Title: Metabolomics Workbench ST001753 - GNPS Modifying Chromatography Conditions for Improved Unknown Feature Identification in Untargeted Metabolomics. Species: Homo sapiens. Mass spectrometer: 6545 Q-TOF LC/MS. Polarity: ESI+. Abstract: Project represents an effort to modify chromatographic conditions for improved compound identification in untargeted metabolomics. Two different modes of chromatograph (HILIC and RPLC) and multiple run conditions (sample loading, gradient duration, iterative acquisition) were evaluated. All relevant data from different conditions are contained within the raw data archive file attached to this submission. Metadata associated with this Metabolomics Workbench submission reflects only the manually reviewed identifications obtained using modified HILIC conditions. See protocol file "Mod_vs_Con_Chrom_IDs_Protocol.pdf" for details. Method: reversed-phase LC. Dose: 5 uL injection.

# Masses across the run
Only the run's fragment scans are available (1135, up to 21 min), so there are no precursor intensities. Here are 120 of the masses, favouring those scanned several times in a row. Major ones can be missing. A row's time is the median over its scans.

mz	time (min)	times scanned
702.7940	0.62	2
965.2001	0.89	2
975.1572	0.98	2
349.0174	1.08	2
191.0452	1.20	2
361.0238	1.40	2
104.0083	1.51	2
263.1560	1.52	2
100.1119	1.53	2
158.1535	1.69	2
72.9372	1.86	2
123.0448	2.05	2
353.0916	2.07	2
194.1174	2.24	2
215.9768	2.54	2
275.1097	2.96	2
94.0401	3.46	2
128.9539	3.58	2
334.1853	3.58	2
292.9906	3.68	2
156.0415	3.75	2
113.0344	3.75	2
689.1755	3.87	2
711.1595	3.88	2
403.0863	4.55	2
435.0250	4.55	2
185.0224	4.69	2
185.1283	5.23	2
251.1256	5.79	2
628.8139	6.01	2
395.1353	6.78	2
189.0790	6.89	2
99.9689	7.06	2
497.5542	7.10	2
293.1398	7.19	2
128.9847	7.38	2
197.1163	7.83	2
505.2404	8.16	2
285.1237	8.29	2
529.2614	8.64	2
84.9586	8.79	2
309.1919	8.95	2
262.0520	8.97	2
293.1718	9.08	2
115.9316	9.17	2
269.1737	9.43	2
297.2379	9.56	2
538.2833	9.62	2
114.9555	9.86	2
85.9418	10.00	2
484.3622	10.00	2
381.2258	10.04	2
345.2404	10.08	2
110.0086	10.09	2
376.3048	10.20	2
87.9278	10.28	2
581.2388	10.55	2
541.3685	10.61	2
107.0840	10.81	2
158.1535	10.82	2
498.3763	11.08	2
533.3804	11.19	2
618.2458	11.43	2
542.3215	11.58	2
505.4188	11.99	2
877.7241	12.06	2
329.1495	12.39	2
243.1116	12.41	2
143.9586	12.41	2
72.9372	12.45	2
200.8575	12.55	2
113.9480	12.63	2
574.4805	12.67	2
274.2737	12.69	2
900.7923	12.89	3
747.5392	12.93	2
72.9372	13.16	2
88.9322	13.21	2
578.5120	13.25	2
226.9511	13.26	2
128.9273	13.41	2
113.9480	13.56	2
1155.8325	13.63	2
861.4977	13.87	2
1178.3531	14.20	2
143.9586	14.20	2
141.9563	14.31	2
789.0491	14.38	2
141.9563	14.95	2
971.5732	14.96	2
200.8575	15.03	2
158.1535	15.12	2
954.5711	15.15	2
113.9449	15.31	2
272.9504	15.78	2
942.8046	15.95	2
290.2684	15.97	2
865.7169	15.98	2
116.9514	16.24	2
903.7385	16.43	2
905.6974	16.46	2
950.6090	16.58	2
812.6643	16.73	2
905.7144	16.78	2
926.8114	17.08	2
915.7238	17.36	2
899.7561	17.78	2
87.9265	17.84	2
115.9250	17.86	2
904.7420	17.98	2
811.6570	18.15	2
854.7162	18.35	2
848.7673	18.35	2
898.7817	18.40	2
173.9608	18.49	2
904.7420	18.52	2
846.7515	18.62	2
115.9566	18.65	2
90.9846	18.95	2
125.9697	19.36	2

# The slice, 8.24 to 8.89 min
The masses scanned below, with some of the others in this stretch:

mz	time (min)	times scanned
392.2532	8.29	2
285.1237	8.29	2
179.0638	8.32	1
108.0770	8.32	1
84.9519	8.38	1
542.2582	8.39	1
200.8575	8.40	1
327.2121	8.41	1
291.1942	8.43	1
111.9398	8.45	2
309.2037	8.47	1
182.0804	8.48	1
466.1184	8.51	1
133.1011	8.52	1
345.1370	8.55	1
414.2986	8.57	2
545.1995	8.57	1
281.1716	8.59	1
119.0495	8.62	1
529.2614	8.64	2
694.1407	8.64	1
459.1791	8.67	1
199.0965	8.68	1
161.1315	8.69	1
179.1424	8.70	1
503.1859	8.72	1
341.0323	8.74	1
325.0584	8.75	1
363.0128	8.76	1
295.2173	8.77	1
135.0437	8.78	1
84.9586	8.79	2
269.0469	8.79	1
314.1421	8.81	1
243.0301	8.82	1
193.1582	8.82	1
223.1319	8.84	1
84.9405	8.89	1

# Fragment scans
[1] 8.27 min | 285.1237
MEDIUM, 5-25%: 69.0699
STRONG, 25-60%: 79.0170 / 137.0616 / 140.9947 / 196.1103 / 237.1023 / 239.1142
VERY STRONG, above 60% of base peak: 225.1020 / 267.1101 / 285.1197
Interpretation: Precursor loses C2H4O2 to 225.1020. By mass alone: 69.0699 C5H9+.

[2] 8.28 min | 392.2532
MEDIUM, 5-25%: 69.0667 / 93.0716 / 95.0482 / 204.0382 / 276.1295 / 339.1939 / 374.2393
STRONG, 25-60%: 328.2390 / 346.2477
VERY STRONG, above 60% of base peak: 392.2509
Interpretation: Precursor loses CH2O2 to 346.2477. Ranked ion formulas (unconfirmed): C21H34N3O4+ 0.20.

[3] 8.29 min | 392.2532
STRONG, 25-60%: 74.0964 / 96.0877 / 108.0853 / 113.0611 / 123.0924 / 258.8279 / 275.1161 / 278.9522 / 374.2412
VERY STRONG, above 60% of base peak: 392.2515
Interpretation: Precursor loses H2O to 374.2412. By mass alone: 123.0924 C7H11N2+, 74.0964 C4H12N+.

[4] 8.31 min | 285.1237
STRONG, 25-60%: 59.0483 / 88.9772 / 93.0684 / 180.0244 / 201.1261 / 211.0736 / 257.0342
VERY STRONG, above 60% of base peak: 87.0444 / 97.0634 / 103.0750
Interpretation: Ion formula probably C16H17N2O3+.
Peak assignments: 59.0483 = C3H7O+; 87.0444 = C4H7O2+; 97.0634 = C6H9O+; 103.0750 = C5H11O2+; 201.1261 = C14H17O+ loss of C2N2O2; 211.0736 = C14H11O2+ loss of C2H6N2O

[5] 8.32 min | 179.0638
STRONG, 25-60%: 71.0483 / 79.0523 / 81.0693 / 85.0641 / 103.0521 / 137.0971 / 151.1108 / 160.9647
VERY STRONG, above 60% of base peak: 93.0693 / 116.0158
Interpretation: By mass alone: 93.0693 C7H9+.

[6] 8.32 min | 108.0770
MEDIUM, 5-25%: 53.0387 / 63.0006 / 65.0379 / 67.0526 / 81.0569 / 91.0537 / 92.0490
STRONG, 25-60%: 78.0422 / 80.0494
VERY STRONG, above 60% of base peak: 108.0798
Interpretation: Unassigned.

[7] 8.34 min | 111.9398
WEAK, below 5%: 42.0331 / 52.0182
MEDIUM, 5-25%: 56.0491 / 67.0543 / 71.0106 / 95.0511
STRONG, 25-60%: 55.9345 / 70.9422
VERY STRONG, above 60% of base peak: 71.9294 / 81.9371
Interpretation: Reads as inorganic or metal-containing ion.

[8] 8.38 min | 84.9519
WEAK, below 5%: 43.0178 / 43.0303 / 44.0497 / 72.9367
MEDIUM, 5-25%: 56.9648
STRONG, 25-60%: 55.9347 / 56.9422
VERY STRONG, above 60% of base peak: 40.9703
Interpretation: Reads as inorganic or metal-containing ion.

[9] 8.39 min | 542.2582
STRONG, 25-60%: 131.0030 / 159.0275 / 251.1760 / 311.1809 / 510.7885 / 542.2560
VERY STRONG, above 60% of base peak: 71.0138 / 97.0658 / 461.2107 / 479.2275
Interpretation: By mass alone: 97.0658 C6H9O+, 71.0138 C3H3O2+.

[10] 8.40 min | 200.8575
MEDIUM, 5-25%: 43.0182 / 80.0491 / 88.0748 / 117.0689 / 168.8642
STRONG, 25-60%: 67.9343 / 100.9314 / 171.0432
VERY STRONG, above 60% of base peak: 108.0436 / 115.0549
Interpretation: No confident match or formula.

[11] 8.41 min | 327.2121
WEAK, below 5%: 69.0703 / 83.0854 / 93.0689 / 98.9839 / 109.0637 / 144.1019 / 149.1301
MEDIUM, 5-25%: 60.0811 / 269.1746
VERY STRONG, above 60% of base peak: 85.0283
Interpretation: By mass alone: 85.0283 C4H5O2+, 60.0811 C3H10N+.

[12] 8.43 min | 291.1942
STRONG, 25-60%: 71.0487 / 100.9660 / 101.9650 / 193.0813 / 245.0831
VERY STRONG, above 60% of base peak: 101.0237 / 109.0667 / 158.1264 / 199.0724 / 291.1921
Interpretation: By mass alone: 101.0237 C4H5O3+.

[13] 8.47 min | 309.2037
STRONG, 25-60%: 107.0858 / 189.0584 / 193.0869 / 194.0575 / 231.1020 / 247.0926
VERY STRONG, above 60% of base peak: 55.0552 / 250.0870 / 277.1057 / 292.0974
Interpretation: By mass alone: 107.0858 C8H11+, 55.0552 C4H7+.

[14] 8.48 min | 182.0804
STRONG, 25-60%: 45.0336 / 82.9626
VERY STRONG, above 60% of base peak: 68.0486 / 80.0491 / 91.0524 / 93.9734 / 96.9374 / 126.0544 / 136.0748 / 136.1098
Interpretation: C9H12NO3+; most likely C9H11NO3 as [M+H]+. No structure assigned.

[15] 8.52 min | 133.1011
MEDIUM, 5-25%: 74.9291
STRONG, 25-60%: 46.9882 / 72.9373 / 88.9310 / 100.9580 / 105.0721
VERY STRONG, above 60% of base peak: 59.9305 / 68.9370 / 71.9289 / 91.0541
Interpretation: Ion formula probably C10H13+. Possibly formed in the source. Some main peaks are unassigned, so the spectrum may be mixed.

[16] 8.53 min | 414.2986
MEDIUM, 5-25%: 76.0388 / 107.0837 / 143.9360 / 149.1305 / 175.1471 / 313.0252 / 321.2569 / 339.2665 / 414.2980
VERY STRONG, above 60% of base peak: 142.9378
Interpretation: Precursor loses C2H5NO2 to 339.2665. By mass alone: 76.0388 C2H6NO2+.

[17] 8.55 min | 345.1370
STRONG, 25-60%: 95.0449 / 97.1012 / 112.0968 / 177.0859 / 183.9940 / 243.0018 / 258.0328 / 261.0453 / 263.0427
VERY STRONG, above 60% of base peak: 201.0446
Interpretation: C19H22ClN2O2+; most likely C19H21ClN2O2 as [M+H]+. No structure assigned.

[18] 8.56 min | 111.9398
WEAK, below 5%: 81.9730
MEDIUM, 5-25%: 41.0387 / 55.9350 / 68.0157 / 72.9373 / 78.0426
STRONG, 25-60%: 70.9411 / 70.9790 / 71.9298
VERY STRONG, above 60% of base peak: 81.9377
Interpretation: Reads as inorganic or metal-containing ion.

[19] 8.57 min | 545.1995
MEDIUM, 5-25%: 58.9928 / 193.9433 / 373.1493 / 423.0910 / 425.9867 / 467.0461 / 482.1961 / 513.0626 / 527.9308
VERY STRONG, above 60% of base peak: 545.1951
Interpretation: Ion formula probably C26H34NaO11+.

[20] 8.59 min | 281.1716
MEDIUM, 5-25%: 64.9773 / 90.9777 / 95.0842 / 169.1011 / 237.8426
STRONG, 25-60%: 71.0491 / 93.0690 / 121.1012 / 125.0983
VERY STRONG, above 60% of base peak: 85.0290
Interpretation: Ion formula probably C14H26NaO4+. This spectrum alone may not be enough to confirm it.
Peak assignments: 71.0491 = C4H7O+; 85.0290 = C4H5O2+; 93.0690 = C7H9+; 121.1012 = C9H13+

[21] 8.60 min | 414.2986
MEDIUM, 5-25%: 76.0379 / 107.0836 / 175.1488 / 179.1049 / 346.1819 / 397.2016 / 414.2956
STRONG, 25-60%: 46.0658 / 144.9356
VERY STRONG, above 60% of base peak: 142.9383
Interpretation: By mass alone: 46.0658 C2H8N+.

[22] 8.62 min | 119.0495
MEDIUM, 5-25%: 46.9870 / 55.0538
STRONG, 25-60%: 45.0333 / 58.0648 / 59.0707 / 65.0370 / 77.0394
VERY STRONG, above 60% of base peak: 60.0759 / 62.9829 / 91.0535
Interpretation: The ion is C8H7O+. Some main peaks are unassigned, so the spectrum may be mixed.

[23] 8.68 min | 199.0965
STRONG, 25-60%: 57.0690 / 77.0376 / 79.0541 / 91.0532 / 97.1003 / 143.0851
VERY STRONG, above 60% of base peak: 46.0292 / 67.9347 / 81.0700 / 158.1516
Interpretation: Ion formula probably C10H15O4+. Some main peaks are unassigned, so the spectrum may be mixed.

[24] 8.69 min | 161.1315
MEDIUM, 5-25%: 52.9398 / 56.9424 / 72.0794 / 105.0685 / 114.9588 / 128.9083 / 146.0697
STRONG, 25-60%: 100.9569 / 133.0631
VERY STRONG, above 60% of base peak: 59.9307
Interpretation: Ion formula probably C12H17+. This ion alone may not settle the call. Some main peaks are unassigned, so the spectrum may be mixed.

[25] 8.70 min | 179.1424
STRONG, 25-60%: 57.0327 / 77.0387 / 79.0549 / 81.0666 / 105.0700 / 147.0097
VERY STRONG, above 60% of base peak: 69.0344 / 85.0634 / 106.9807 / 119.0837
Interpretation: Ion formula probably C12H19O+.

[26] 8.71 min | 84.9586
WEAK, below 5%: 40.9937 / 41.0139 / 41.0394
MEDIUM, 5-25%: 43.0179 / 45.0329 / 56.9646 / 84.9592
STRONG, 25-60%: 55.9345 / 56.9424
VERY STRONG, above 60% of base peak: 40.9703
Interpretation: Reads as inorganic or metal-containing ion.

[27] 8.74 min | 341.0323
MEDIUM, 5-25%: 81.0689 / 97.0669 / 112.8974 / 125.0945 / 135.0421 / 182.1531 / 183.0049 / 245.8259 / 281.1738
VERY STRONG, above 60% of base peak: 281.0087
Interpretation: Unknown.

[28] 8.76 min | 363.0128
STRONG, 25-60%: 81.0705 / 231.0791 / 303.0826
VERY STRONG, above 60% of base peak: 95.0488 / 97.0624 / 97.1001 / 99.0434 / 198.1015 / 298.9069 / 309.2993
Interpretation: By mass alone: 97.1001 C7H13+, 81.0705 C6H9+.

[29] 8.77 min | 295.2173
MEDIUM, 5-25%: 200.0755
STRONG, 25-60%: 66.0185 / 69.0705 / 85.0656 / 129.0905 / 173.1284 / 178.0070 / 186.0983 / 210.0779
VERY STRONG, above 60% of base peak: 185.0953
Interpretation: By mass alone: 85.0656 C5H9O+, 69.0705 C5H9+.

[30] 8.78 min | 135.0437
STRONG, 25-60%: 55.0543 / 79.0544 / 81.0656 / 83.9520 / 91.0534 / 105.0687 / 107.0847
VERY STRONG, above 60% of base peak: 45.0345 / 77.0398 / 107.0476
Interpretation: C8H7O2+; most likely C8H6O2 as [M+H]+. No structure assigned.

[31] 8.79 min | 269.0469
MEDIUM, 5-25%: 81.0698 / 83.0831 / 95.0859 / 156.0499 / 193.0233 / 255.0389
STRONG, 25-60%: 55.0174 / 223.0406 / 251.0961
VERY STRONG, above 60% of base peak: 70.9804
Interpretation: Precursor loses CH2O2 to 223.0406. By mass alone: 95.0859 C7H11+, 81.0698 C6H9+, 55.0174 C3H3O+.

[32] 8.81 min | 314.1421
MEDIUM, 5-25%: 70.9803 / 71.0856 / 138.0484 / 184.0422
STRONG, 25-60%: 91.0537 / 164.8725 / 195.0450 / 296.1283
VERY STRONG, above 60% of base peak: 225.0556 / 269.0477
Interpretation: By mass alone: 91.0537 C7H7+, 71.0856 C5H11+.

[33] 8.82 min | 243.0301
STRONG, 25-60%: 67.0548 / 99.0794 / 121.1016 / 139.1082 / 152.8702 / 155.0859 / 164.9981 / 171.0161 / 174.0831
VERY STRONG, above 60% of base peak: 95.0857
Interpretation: No confident match or formula.

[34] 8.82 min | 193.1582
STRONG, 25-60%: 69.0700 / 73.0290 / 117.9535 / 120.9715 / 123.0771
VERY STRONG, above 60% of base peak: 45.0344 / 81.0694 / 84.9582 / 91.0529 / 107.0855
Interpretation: C13H21O+; most likely C13H20O as [M+H]+. No structure assigned.

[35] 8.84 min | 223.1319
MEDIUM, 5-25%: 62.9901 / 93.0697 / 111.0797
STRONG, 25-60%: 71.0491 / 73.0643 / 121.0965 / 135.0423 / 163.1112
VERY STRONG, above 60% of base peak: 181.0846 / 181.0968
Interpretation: Ion formula probably C13H19O3+. Some main peaks are unassigned, so the spectrum may be mixed.

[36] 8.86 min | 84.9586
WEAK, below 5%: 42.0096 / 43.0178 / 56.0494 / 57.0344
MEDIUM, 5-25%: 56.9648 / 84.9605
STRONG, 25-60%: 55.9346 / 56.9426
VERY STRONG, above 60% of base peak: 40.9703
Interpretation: Reads as inorganic or metal-containing ion.

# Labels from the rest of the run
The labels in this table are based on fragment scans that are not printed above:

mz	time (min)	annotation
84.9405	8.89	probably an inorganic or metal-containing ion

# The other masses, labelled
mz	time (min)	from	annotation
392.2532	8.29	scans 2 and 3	unlabelled
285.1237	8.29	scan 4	tentatively C16H17N2O3+
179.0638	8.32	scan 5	unlabelled
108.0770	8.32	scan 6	unlabelled
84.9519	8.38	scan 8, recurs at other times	probably an inorganic or metal-containing ion (perhaps background, or a peak's tail)
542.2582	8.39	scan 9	unlabelled
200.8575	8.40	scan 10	unlabelled
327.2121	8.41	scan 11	unlabelled
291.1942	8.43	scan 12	unlabelled
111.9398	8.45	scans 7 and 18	probably an inorganic or metal-containing ion
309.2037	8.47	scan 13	unlabelled
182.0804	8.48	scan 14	probably C9H11NO3 [M+H]+
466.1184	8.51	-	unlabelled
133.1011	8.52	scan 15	tentatively C10H13+ (the spectrum may be mixed)
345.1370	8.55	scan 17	probably C19H21ClN2O2 [M+H]+
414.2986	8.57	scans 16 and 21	unlabelled
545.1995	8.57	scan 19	tentatively C26H34NaO11+
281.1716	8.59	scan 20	tentatively C14H26NaO4+
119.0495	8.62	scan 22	probably C8H7O+ (the spectrum may be mixed)
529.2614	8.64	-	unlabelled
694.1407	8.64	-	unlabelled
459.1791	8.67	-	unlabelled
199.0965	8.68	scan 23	tentatively C10H15O4+ (the spectrum may be mixed)
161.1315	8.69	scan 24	tentatively C12H17+ (the spectrum may be mixed)
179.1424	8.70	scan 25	tentatively C12H19O+
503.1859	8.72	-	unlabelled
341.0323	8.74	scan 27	unlabelled
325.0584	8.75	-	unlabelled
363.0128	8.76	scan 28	unlabelled
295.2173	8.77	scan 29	unlabelled
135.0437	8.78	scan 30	probably C8H6O2 [M+H]+
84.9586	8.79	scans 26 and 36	probably an inorganic or metal-containing ion
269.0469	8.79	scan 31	unlabelled
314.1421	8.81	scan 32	unlabelled
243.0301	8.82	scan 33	unlabelled
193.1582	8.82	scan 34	probably C13H20O [M+H]+
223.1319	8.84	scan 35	tentatively C13H19O3+ (the spectrum may be mixed)